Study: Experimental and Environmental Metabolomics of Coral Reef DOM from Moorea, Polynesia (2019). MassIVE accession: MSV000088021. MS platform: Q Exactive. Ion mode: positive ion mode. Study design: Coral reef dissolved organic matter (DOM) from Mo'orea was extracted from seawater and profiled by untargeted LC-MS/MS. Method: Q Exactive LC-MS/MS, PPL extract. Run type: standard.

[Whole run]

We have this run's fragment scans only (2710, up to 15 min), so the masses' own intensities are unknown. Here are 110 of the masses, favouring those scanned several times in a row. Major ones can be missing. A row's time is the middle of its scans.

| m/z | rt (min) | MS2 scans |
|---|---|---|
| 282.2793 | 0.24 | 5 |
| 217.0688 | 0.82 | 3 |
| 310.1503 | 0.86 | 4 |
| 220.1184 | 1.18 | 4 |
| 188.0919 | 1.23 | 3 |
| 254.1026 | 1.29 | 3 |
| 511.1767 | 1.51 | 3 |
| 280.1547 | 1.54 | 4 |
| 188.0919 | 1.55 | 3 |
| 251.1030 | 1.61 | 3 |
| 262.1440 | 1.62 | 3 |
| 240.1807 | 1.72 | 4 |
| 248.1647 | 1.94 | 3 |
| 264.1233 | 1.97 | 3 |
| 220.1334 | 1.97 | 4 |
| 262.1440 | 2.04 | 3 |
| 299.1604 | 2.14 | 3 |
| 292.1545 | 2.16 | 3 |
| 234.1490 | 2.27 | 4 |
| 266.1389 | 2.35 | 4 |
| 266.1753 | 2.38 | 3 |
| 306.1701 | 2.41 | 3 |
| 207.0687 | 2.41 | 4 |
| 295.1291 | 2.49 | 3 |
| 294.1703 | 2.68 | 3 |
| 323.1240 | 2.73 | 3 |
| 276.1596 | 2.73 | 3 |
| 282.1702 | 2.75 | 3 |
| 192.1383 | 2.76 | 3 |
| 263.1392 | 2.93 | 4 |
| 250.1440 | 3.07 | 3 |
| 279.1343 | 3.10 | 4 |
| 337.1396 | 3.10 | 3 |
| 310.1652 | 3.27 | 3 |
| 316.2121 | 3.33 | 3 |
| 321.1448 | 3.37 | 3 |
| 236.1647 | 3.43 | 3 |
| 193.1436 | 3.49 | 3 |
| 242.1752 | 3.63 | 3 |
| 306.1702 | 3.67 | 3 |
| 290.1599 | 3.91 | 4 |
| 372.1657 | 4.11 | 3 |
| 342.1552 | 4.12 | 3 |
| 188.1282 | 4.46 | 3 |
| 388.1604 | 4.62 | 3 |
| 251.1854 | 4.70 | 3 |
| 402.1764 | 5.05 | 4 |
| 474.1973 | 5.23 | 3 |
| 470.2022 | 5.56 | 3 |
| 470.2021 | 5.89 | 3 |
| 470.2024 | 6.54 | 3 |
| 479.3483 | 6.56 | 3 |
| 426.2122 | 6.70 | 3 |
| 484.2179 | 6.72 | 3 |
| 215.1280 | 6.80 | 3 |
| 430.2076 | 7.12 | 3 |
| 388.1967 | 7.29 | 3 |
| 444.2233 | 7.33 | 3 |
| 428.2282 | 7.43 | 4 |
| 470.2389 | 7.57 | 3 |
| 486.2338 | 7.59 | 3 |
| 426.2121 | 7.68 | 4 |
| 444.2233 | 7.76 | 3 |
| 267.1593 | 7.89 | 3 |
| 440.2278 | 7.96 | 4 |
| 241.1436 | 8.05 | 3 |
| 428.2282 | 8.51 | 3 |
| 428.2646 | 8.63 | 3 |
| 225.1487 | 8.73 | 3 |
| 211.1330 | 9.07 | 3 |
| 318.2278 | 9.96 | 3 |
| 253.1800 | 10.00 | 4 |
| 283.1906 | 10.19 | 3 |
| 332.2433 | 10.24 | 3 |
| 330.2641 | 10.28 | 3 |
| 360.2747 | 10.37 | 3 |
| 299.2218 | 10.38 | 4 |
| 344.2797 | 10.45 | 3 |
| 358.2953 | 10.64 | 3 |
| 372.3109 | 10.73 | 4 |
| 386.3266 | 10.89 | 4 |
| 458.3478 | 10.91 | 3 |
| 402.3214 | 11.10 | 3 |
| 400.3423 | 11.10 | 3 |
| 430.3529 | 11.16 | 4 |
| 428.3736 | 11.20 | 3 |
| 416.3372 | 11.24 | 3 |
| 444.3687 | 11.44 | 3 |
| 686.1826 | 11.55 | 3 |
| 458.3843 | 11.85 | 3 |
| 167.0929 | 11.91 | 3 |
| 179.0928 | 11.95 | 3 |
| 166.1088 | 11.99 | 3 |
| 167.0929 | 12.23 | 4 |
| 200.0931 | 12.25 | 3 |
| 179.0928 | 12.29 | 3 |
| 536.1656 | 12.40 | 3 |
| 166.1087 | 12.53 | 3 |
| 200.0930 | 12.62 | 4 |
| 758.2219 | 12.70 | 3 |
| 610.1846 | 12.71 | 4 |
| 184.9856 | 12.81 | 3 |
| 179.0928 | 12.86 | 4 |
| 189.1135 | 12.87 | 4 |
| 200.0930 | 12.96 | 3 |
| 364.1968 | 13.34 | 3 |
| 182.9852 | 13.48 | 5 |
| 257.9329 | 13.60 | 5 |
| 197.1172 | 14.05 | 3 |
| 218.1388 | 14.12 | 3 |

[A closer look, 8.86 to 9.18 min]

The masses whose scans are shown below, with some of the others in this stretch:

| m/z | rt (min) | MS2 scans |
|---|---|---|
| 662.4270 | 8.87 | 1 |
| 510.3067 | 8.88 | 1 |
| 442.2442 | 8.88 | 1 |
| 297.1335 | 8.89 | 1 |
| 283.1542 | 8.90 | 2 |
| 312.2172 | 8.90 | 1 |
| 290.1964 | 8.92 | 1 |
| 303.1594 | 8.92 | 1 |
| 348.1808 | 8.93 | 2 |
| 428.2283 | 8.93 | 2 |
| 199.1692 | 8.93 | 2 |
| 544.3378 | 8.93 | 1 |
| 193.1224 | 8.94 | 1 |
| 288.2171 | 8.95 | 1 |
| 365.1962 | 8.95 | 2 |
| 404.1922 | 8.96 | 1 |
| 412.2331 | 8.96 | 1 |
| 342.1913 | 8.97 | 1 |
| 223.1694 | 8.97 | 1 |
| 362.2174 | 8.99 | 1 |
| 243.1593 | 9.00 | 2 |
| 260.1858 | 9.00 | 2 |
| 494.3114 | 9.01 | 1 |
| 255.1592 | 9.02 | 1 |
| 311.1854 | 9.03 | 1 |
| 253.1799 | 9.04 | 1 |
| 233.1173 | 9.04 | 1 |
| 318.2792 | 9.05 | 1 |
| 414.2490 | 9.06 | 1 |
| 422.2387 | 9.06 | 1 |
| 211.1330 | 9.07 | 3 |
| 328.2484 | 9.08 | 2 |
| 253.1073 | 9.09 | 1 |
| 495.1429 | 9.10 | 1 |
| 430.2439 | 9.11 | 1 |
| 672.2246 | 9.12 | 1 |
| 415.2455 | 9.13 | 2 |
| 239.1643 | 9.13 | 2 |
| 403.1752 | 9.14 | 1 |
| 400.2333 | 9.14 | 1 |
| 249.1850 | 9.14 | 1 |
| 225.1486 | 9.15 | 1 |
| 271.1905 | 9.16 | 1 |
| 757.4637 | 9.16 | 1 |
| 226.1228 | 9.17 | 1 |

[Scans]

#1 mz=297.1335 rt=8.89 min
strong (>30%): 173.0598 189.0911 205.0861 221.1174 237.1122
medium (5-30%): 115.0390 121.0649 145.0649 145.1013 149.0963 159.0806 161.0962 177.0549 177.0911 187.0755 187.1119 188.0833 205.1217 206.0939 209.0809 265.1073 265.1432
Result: C15H21O6+; most likely C15H20O6 as [M+H]+. No structure assigned. Estimated probability 0.90.
Annotated peaks: 265.1073: C14H17O5+ (CH4O lost) | 237.1122: C13H17O4+ (C2H4O2 lost) | 221.1174: C13H17O3+ (C2H4O3 lost) | 209.0809: C11H13O4+ (C4H8O2 lost) | 206.0939: C12H14O3+• | 205.1217: C13H17O2+ (C2H4O4 lost) | 205.0861: C12H13O3+ (C3H8O3 lost) | 189.0911: C12H13O2+ (C3H8O4 lost) | 188.0833: C12H12O2+• | 187.1119: C13H15O+ (C2H6O5 lost) | 187.0755: C12H11O2+ | 177.0911: C11H13O2+ (C4H8O4 lost) | 177.0549: C10H9O3+ (C5H12O3 lost) | 161.0962: C11H13O+ (C4H8O5 lost) | 159.0806: C11H11O+ (C4H10O5 lost) | 149.0963: C10H13O+ (C5H8O5 lost) | 145.1013: C11H13+ (C4H8O6 lost) | 145.0649: C10H9O+ (C5H12O5 lost) | 121.0649: C8H9O+ (C7H12O5 lost) | 115.0390: C5H7O3+ (C10H14O3 lost)

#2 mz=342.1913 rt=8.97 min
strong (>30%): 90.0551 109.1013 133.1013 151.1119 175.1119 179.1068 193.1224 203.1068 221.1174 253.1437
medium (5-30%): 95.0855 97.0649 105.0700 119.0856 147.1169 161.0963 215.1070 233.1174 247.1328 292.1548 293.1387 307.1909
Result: Composition C17H28NO6+; not identified further. Estimated probability 0.97.
Annotated peaks: 293.1387: C16H21O5+ | 292.1548: C16H22NO4+ | 253.1437: C14H21O4+ (C3H7NO2 lost) | 247.1328: C15H19O3+ | 233.1174: C14H17O3+ | 221.1174: C13H17O3+ (C4H11NO3 lost) | 215.1070: C14H15O2+ | 193.1224: C12H17O2+ (C5H11NO4 lost) | 179.1068: C11H15O2+ (C6H13NO4 lost) | 175.1119: C12H15O+ (C5H13NO5 lost) | 161.0963: C11H13O+ (C6H15NO5 lost) | 151.1119: C10H15O+ (C7H13NO5 lost) | 147.1169: C11H15+ (C6H13NO6 lost) | 133.1013: C10H13+ | 119.0856: C9H11+ | 109.1013: C8H13+ | 105.0700: C8H9+ | 97.0649: C6H9O+ | 95.0855: C7H11+ | 90.0551: C3H8NO2+

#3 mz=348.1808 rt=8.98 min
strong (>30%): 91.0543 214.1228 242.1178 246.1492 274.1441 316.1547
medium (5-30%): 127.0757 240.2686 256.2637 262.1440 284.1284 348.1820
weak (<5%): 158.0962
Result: C19H26NO5+; most likely C19H25NO5 as [M+H]+. No structure assigned. Estimated probability 0.98.
Annotated peaks: 348.1820: C19H26NO5+ precursor | 316.1547: C18H22NO4+ (CH4O lost) | 284.1284: C17H18NO3+ | 274.1441: C16H20NO3+ (C3H6O2 lost) | 262.1440: C15H20NO3+ (C4H6O2 lost) | 246.1492: C15H20NO2+ (C4H6O3 lost) | 242.1178: C15H16NO2+ (C4H10O3 lost) | 214.1228: C14H16NO+ (C5H10O4 lost) | 158.0962: C11H12N+ (C8H14O5 lost) | 127.0757: C7H11O2+ | 91.0543: C7H7+

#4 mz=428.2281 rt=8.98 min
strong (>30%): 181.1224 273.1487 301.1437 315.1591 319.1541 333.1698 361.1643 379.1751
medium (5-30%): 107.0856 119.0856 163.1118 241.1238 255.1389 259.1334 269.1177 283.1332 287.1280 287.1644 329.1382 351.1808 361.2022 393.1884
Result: C21H34NO8+; most likely C21H30O8 as [M+NH4]+. No structure assigned. Estimated probability 0.97.
Annotated peaks: 379.1751: C20H27O7+ | 361.1643: C20H25O6+ | 351.1808: C19H27O6+ (C2H7NO2 lost) | 333.1698: C19H25O5+ | 329.1382: C19H21O5+ | 319.1541: C18H23O5+ | 315.1591: C19H23O4+ | 301.1437: C18H21O4+ | 287.1644: C18H23O3+ | 283.1332: C18H19O3+ | 181.1224: C11H17O2+ | 163.1118: C11H15O+ | 119.0856: C9H11+ | 107.0856: C8H11+

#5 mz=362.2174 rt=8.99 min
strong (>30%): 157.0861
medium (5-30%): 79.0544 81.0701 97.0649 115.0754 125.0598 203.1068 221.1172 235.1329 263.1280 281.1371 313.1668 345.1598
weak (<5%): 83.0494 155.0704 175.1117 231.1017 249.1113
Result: C17H32NO7+; most likely C17H28O7 as [M+NH4]+. No structure assigned. Estimated probability 0.95.
Annotated peaks: 263.1280: C15H19O4+ | 235.1329: C14H19O3+ | 231.1017: C14H15O3+ | 175.1117: C12H15O+ | 157.0861: C8H13O3+ | 155.0704: C8H11O3+ | 125.0598: C7H9O2+ | 115.0754: C6H11O2+ | 97.0649: C6H9O+ | 83.0494: C5H7O+ | 81.0701: C6H9+ | 79.0544: C6H7+

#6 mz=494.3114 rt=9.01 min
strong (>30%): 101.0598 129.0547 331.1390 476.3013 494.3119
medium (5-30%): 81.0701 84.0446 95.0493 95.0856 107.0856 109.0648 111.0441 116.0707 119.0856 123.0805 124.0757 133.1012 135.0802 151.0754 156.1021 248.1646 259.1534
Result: Composition C27H44NO7+; not identified further. Estimated probability 0.99.
Annotated peaks: 494.3119: C27H44NO7+ precursor | 476.3013: C27H42NO6+ (H2O lost) | 259.1534: C13H23O5+ | 248.1646: C15H22NO2+ | 156.1021: C8H14NO2+ | 151.0754: C9H11O2+ | 135.0802: C9H11O+ | 133.1012: C10H13+ | 129.0547: C6H9O3+ | 124.0757: C7H10NO+ | 123.0805: C8H11O+ | 119.0856: C9H11+ | 116.0707: C5H10NO2+ | 111.0441: C6H7O2+ | 109.0648: C7H9O+ | 107.0856: C8H11+ | 101.0598: C5H9O2+ | 95.0856: C7H11+ | 95.0493: C6H7O+ | 84.0446: C4H6NO+ | 81.0701: C6H9+

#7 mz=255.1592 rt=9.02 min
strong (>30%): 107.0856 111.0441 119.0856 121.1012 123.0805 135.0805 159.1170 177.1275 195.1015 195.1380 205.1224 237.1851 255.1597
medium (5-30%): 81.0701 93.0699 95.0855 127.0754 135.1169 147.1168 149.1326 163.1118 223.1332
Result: Composition C14H23O4+; not identified further. Estimated probability 0.99.
Annotated peaks: 255.1597: C14H23O4+ precursor | 223.1332: C13H19O3+ (CH4O lost) | 205.1224: C13H17O2+ | 195.1380: C12H19O2+ (C2H4O2 lost) | 195.1015: C11H15O3+ (C3H8O lost) | 177.1275: C12H17O+ (C2H6O3 lost) | 163.1118: C11H15O+ (C3H8O3 lost) | 159.1170: C12H15+ | 149.1326: C11H17+ (C3H6O4 lost) | 147.1168: C11H15+ (C3H8O4 lost) | 135.1169: C10H15+ (C4H8O4 lost) | 135.0805: C9H11O+ (C5H12O3 lost) | 127.0754: C7H11O2+ (C7H12O2 lost) | 123.0805: C8H11O+ (C6H12O3 lost) | 121.1012: C9H13+ (C5H10O4 lost) | 119.0856: C9H11+ (C5H12O4 lost) | 111.0441: C6H7O2+ (C8H16O2 lost) | 107.0856: C8H11+ (C6H12O4 lost) | 95.0855: C7H11+ (C7H12O4 lost) | 93.0699: C7H9+ (C7H14O4 lost) | 81.0701: C6H9+ (C8H14O4 lost)

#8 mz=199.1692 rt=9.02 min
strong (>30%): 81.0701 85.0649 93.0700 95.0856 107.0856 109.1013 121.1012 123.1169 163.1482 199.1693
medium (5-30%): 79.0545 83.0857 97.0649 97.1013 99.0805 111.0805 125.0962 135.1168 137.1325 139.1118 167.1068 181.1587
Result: Composition C12H23O2+; not identified further. Estimated probability 1.00.
Annotated peaks: 199.1693: C12H23O2+ precursor | 181.1587: C12H21O+ (H2O lost) | 163.1482: C12H19+ (2 H2O lost) | 139.1118: C9H15O+ (C3H8O lost) | 137.1325: C10H17+ (C2H6O2 lost) | 135.1168: C10H15+ | 125.0962: C8H13O+ (C4H10O lost) | 123.1169: C9H15+ (C3H8O2 lost) | 121.1012: C9H13+ | 111.0805: C7H11O+ (C5H12O lost) | 109.1013: C8H13+ (C4H10O2 lost) | 107.0856: C8H11+ | 99.0805: C6H11O+ (C6H12O lost) | 97.1013: C7H13+ (C5H10O2 lost) | 97.0649: C6H9O+ (C6H14O lost) | 95.0856: C7H11+ (C5H12O2 lost) | 93.0700: C7H9+ | 85.0649: C5H9O+ (C7H14O lost) | 83.0857: C6H11+ (C6H12O2 lost) | 81.0701: C6H9+ (C6H14O2 lost) | 79.0545: C6H7+

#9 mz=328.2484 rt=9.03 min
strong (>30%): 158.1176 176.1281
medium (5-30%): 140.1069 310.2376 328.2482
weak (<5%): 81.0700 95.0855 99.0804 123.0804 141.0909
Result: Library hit: CC(C)CC1NC(=O)CCCCCCCC(C)OC(=O)CC1O; C18H33NO4; [M+H]+.
Annotated peaks: 328.2482: C18H34NO4+ precursor | 310.2376: C18H32NO3+ (H2O lost) | 176.1281: C8H18NO3+ (C10H16O lost) | 158.1176: C8H16NO2+ (C10H18O2 lost) | 140.1069: C8H14NO+ (C10H20O3 lost) | 123.0804: C8H11O+

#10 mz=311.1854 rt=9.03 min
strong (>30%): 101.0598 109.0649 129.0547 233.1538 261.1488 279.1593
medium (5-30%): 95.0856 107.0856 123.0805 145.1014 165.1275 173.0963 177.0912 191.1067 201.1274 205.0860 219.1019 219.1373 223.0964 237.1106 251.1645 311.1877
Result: Composition C17H27O5+; not identified further. Estimated probability 0.91.
Annotated peaks: 311.1877: C17H27O5+ precursor | 279.1593: C16H23O4+ (CH4O lost) | 261.1488: C16H21O3+ | 251.1645: C15H23O3+ (C2H4O2 lost) | 233.1538: C15H21O2+ (C2H6O3 lost) | 223.0964: C12H15O4+ (C5H12O lost) | 219.1373: C14H19O2+ (C3H8O3 lost) | 201.1274: C14H17O+ | 191.1067: C12H15O2+ (C5H12O3 lost) | 177.0912: C11H13O2+ (C6H14O3 lost) | 165.1275: C11H17O+ (C6H10O4 lost) | 145.1014: C11H13+ (C6H14O5 lost) | 129.0547: C6H9O3+ (C11H18O2 lost) | 123.0805: C8H11O+ (C9H16O4 lost) | 109.0649: C7H9O+ | 107.0856: C8H11+ | 101.0598: C5H9O2+ | 95.0856: C7H11+

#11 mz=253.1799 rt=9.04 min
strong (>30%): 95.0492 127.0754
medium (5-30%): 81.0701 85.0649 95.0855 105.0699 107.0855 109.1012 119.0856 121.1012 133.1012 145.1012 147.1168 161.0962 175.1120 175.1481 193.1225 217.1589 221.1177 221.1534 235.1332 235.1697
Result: Composition C15H25O3+; not identified further. Estimated probability 1.00.
Annotated peaks: 235.1697: C15H23O2+ (H2O lost) | 221.1534: C14H21O2+ (CH4O lost) | 217.1589: C15H21O+ (2 H2O lost) | 193.1225: C12H17O2+ (C3H8O lost) | 175.1481: C13H19+ (C2H6O3 lost) | 175.1120: C12H15O+ | 147.1168: C11H15+ (C4H10O3 lost) | 133.1012: C10H13+ (C5H12O3 lost) | 127.0754: C7H11O2+ (C8H14O lost) | 121.1012: C9H13+ (C6H12O3 lost) | 119.0856: C9H11+ (C6H14O3 lost) | 109.1012: C8H13+ (C7H12O3 lost) | 107.0855: C8H11+ (C7H14O3 lost) | 105.0699: C8H9+ (C7H16O3 lost) | 95.0855: C7H11+ (C8H14O3 lost) | 95.0492: C6H7O+ (C9H18O2 lost) | 85.0649: C5H9O+ (C10H16O2 lost) | 81.0701: C6H9+ (C9H16O3 lost)

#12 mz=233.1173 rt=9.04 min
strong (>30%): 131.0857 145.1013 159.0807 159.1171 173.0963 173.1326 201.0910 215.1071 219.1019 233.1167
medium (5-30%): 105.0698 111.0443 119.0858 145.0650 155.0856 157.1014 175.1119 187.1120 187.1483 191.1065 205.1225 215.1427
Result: Composition C14H17O3+; not identified further. Estimated probability 1.00.
Annotated peaks: 233.1167: C14H17O3+ precursor | 219.1019: C13H15O3+ (CH2 lost) | 215.1071: C14H15O2+ (H2O lost) | 205.1225: C13H17O2+ (CO lost) | 201.0910: C13H13O2+ (CH4O lost) | 191.1065: C12H15O2+ (C2H2O lost) | 187.1120: C13H15O+ (CH2O2 lost) | 175.1119: C12H15O+ (C2H2O2 lost) | 173.0963: C12H13O+ (C2H4O2 lost) | 159.1171: C12H15+ (C2H2O3 lost) | 159.0807: C11H11O+ (C3H6O2 lost) | 157.1014: C12H13+ (C2H4O3 lost) | 155.0856: C12H11+ (C2H6O3 lost) | 145.1013: C11H13+ (C3H4O3 lost) | 145.0650: C10H9O+ (C4H8O2 lost) | 131.0857: C10H11+ (C4H6O3 lost) | 119.0858: C9H11+ (C5H6O3 lost) | 111.0443: C6H7O2+ (C8H10O lost) | 105.0698: C8H9+ (C6H8O3 lost)

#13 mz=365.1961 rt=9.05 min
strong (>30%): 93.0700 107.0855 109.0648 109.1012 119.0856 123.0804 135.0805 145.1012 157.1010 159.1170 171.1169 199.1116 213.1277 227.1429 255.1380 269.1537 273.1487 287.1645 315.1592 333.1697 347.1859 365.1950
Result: Composition C20H29O6+; not identified further. Estimated probability 1.00.
Annotated peaks: 365.1950: C20H29O6+ precursor | 347.1859: C20H27O5+ (H2O lost) | 333.1697: C19H25O5+ (CH4O lost) | 315.1592: C19H23O4+ | 287.1645: C18H23O3+ (C2H6O3 lost) | 273.1487: C17H21O3+ (C3H8O3 lost) | 269.1537: C18H21O2+ | 255.1380: C17H19O2+ | 227.1429: C16H19O+ (C4H10O5 lost) | 213.1277: C15H17O+ (C5H12O5 lost) | 199.1116: C14H15O+ (C6H14O5 lost) | 171.1169: C13H15+ (C7H14O6 lost) | 159.1170: C12H15+ | 157.1010: C12H13+ | 145.1012: C11H13+ | 135.0805: C9H11O+ | 123.0804: C8H11O+ | 119.0856: C9H11+ | 109.1012: C8H13+ | 109.0648: C7H9O+ | 107.0855: C8H11+ | 93.0700: C7H9+

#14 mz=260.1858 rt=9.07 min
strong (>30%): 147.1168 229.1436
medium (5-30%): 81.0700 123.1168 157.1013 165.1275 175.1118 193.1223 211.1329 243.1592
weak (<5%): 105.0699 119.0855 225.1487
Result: Composition C13H26NO4+; not identified further. Estimated probability 1.00.
Annotated peaks: 243.1592: C13H23O4+ (NH3 lost) | 229.1436: C12H21O4+ (CH5N lost) | 225.1487: C13H21O3+ (H2O + NH3 lost) | 211.1329: C12H19O3+ | 193.1223: C12H17O2+ | 175.1118: C12H15O+ | 165.1275: C11H17O+ | 157.1013: C12H13+ | 147.1168: C11H15+ | 123.1168: C9H15+ (C4H11NO4 lost) | 119.0855: C9H11+ | 105.0699: C8H9+ | 81.0700: C6H9+ (C7H17NO4 lost)

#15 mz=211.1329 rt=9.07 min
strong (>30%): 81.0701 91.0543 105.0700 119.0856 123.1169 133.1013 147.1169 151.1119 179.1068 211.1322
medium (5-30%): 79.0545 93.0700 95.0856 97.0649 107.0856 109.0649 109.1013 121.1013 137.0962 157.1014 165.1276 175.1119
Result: Composition C12H19O3+; not identified further. Estimated probability 1.00.
Annotated peaks: 211.1322: C12H19O3+ precursor | 179.1068: C11H15O2+ (CH4O lost) | 175.1119: C12H15O+ (2 H2O lost) | 165.1276: C11H17O+ (CH2O2 lost) | 157.1014: C12H13+ (3 H2O lost) | 151.1119: C10H15O+ (C2H4O2 lost) | 147.1169: C11H15+ (CH2O2 + H2O lost) | 137.0962: C9H13O+ (C3H6O2 lost) | 133.1013: C10H13+ (C2H6O3 lost) | 123.1169: C9H15+ (C3H4O3 lost) | 121.1013: C9H13+ (C3H6O3 lost) | 119.0856: C9H11+ (C3H8O3 lost) | 109.1013: C8H13+ (C4H6O3 lost) | 109.0649: C7H9O+ (C5H10O2 lost) | 107.0856: C8H11+ (C4H8O3 lost) | 105.0700: C8H9+ (C4H10O3 lost) | 97.0649: C6H9O+ (C6H10O2 lost) | 95.0856: C7H11+ (C5H8O3 lost) | 93.0700: C7H9+ (C5H10O3 lost) | 91.0543: C7H7+ (C5H12O3 lost) | 81.0701: C6H9+ (C6H10O3 lost) | 79.0545: C6H7+ (C6H12O3 lost)

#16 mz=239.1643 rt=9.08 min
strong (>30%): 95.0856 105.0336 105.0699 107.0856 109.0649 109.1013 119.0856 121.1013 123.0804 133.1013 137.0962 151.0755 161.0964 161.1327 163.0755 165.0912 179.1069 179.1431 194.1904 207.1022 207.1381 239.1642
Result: Composition C14H23O3+; not identified further. Estimated probability 1.00.
Annotated peaks: 239.1642: C14H23O3+ precursor | 207.1381: C13H19O2+ (CH4O lost) | 179.1431: C12H19O+ (C2H4O2 lost) | 179.1069: C11H15O2+ (C3H8O lost) | 165.0912: C10H13O2+ (C4H10O lost) | 161.1327: C12H17+ (C2H6O3 lost) | 161.0964: C11H13O+ | 151.0755: C9H11O2+ (C5H12O lost) | 137.0962: C9H13O+ (C5H10O2 lost) | 133.1013: C10H13+ (C4H10O3 lost) | 123.0804: C8H11O+ (C6H12O2 lost) | 121.1013: C9H13+ (C5H10O3 lost) | 119.0856: C9H11+ (C5H12O3 lost) | 109.1013: C8H13+ (C6H10O3 lost) | 109.0649: C7H9O+ (C7H14O2 lost) | 107.0856: C8H11+ (C6H12O3 lost) | 105.0699: C8H9+ (C6H14O3 lost) | 105.0336: C7H5O+ | 95.0856: C7H11+ (C7H12O3 lost)

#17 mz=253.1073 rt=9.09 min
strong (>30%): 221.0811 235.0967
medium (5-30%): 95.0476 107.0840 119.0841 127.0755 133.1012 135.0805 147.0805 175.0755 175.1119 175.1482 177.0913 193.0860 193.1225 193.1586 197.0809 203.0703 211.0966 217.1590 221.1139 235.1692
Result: C13H17O5+; most likely C13H16O5 as [M+H]+. No structure assigned. Estimated probability 0.87.
Annotated peaks: 235.0967: C13H15O4+ (H2O lost) | 221.0811: C12H13O4+ (CH4O lost) | 211.0966: C11H15O4+ (C2H2O lost) | 203.0703: C12H11O3+ | 197.0809: C10H13O4+ (C3H4O lost) | 193.0860: C11H13O3+ (C2H4O2 lost) | 177.0913: C11H13O2+ (C2H4O3 lost) | 175.1119: C12H15O+ (CH2O4 lost) | 175.0755: C11H11O2+ (C2H6O3 lost) | 147.0805: C10H11O+ (C3H6O4 lost) | 135.0805: C9H11O+ (C4H6O4 lost) | 133.1012: C10H13+ (C3H4O5 lost) | 127.0755: C7H11O2+ (C6H6O3 lost)

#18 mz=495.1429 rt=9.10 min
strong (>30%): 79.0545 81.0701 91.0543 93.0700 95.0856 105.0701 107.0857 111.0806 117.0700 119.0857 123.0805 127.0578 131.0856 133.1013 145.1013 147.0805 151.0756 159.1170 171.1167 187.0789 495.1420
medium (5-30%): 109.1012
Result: Formula only (level 4): C25H28O8, [M+K]+.
Annotated peaks: 495.1420: C25H28KO8+ precursor | 171.1167: C13H15+ | 159.1170: C12H15+ | 151.0756: C9H11O2+ | 147.0805: C10H11O+ | 145.1013: C11H13+ | 133.1013: C10H13+ | 131.0856: C10H11+ | 123.0805: C8H11O+ | 119.0857: C9H11+ | 117.0700: C9H9+ | 111.0806: C7H11O+ | 109.1012: C8H13+ | 107.0857: C8H11+ | 105.0701: C8H9+ | 95.0856: C7H11+ | 93.0700: C7H9+ | 91.0543: C7H7+ | 81.0701: C6H9+ | 79.0545: C6H7+

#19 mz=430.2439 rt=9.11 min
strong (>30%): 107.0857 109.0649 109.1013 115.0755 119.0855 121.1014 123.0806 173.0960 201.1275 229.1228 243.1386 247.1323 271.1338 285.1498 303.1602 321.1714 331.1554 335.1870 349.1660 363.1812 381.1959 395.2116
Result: C21H36NO8+; most likely C21H32O8 as [M+NH4]+. No structure assigned. Estimated probability 0.96.
Annotated peaks: 363.1812: C20H27O6+ | 303.1602: C18H23O4+ | 285.1498: C18H21O3+ | 229.1228: C15H17O2+ | 201.1275: C14H17O+ | 173.0960: C12H13O+ | 123.0806: C8H11O+ | 121.1014: C9H13+ | 119.0855: C9H11+ | 115.0755: C6H11O2+ | 109.1013: C8H13+ | 109.0649: C7H9O+ | 107.0857: C8H11+

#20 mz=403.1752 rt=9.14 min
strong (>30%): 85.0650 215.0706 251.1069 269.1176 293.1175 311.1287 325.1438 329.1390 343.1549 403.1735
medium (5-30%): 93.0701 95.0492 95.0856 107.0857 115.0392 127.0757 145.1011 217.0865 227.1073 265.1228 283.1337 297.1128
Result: C22H27O7+; most likely C22H26O7 as [M+H]+. No structure assigned. Estimated probability 0.70.
Annotated peaks: 403.1735: C22H27O7+ precursor | 343.1549: C20H23O5+ (C2H4O2 lost) | 329.1390: C19H21O5+ (C3H6O2 lost) | 325.1438: C20H21O4+ (C2H6O3 lost) | 311.1287: C19H19O4+ (C3H8O3 lost) | 297.1128: C18H17O4+ (C4H10O3 lost) | 293.1175: C19H17O3+ | 283.1337: C18H19O3+ (C4H8O4 lost) | 269.1176: C17H17O3+ (C5H10O4 lost) | 265.1228: C18H17O2+ (C4H10O5 lost) | 251.1069: C17H15O2+ (C5H12O5 lost) | 227.1073: C15H15O2+ (C7H12O5 lost) | 217.0865: C13H13O3+ (C9H14O4 lost) | 215.0706: C13H11O3+ (C9H16O4 lost) | 145.1011: C11H13+ | 127.0757: C7H11O2+ | 115.0392: C5H7O3+ | 107.0857: C8H11+ | 95.0856: C7H11+ | 95.0492: C6H7O+ | 93.0701: C7H9+ | 85.0650: C5H9O+

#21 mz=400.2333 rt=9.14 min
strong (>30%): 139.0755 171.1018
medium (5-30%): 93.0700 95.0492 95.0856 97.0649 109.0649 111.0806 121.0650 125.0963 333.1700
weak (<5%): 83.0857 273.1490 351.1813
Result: C20H34NO7+; most likely C20H30O7 as [M+NH4]+. No structure assigned. Estimated probability 0.99.
Annotated peaks: 351.1813: C19H27O6+ | 333.1700: C19H25O5+ | 273.1490: C17H21O3+ | 171.1018: C9H15O3+ | 139.0755: C8H11O2+ | 125.0963: C8H13O+ | 121.0650: C8H9O+ | 111.0806: C7H11O+ | 109.0649: C7H9O+ | 97.0649: C6H9O+ | 95.0856: C7H11+ | 95.0492: C6H7O+ | 93.0700: C7H9+ | 83.0857: C6H11+

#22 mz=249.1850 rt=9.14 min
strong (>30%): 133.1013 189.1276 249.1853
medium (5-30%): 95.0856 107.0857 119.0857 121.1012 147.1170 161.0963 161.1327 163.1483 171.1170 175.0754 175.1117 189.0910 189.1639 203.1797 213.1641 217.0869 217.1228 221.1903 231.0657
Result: Composition C16H25O2+; not identified further. Estimated probability 1.00.
Annotated peaks: 249.1853: C16H25O2+ precursor | 221.1903: C15H25O+ (CO lost) | 213.1641: C16H21+ (2 H2O lost) | 203.1797: C15H23+ (CH2O2 lost) | 189.1639: C14H21+ (C2H4O2 lost) | 189.1276: C13H17O+ (C3H8O lost) | 175.1117: C12H15O+ (C4H10O lost) | 171.1170: C13H15+ | 163.1483: C12H19+ (C4H6O2 lost) | 161.1327: C12H17+ (C4H8O2 lost) | 161.0963: C11H13O+ (C5H12O lost) | 147.1170: C11H15+ (C5H10O2 lost) | 133.1013: C10H13+ (C6H12O2 lost) | 121.1012: C9H13+ (C7H12O2 lost) | 119.0857: C9H11+ (C7H14O2 lost) | 107.0857: C8H11+ (C8H14O2 lost) | 95.0856: C7H11+ (C9H14O2 lost)

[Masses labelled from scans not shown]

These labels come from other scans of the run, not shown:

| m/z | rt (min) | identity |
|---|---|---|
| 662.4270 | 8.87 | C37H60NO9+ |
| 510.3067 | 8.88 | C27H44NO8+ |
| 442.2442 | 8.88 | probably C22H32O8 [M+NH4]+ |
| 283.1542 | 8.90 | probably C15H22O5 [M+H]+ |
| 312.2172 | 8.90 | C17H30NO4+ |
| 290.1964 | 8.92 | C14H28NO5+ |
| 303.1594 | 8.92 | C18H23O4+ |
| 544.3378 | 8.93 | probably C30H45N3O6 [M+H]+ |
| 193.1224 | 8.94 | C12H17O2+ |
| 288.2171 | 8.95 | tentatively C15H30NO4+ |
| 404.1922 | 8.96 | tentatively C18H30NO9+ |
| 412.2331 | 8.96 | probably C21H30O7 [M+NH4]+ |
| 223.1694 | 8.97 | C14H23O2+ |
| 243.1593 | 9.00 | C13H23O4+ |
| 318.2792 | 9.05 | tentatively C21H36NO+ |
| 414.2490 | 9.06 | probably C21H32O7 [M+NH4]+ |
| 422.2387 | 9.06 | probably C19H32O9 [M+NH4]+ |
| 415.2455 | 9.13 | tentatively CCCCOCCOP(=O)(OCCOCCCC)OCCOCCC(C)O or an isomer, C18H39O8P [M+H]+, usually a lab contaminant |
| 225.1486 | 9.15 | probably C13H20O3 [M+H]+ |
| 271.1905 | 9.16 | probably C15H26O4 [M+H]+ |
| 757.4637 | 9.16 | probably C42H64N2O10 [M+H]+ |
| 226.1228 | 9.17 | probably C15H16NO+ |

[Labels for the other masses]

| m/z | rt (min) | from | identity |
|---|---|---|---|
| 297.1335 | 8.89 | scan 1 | probably C15H20O6 [M+H]+ |
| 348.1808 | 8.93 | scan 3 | probably C19H25NO5 [M+H]+ |
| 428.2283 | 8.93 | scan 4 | probably C21H30O8 [M+NH4]+ |
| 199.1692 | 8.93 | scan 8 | C12H23O2+ |
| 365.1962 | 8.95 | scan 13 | C20H29O6+ |
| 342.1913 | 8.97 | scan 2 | C17H28NO6+ |
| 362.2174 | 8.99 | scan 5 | probably C17H28O7 [M+NH4]+ |
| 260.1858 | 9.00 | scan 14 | C13H26NO4+ |
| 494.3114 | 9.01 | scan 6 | C27H44NO7+ |
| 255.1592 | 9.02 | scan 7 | C14H23O4+ |
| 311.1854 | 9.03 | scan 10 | C17H27O5+ |
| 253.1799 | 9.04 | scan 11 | C15H25O3+ |
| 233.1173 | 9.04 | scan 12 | C14H17O3+ |
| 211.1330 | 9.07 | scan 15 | C12H19O3+ |
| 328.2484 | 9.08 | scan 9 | putatively CC(C)CC1NC(=O)CCCCCCCC(C)OC(=O)CC1O, C18H33NO4 [M+H]+ |
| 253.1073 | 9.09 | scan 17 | probably C13H16O5 [M+H]+ |
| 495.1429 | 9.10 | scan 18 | probably C25H28O8 [M+K]+ |
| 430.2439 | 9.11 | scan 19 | probably C21H32O8 [M+NH4]+ |
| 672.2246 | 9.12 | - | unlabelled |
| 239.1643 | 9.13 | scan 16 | C14H23O3+ |
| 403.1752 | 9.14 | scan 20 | probably C22H26O7 [M+H]+ |
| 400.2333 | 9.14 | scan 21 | probably C20H30O7 [M+NH4]+ |
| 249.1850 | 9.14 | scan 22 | C16H25O2+ |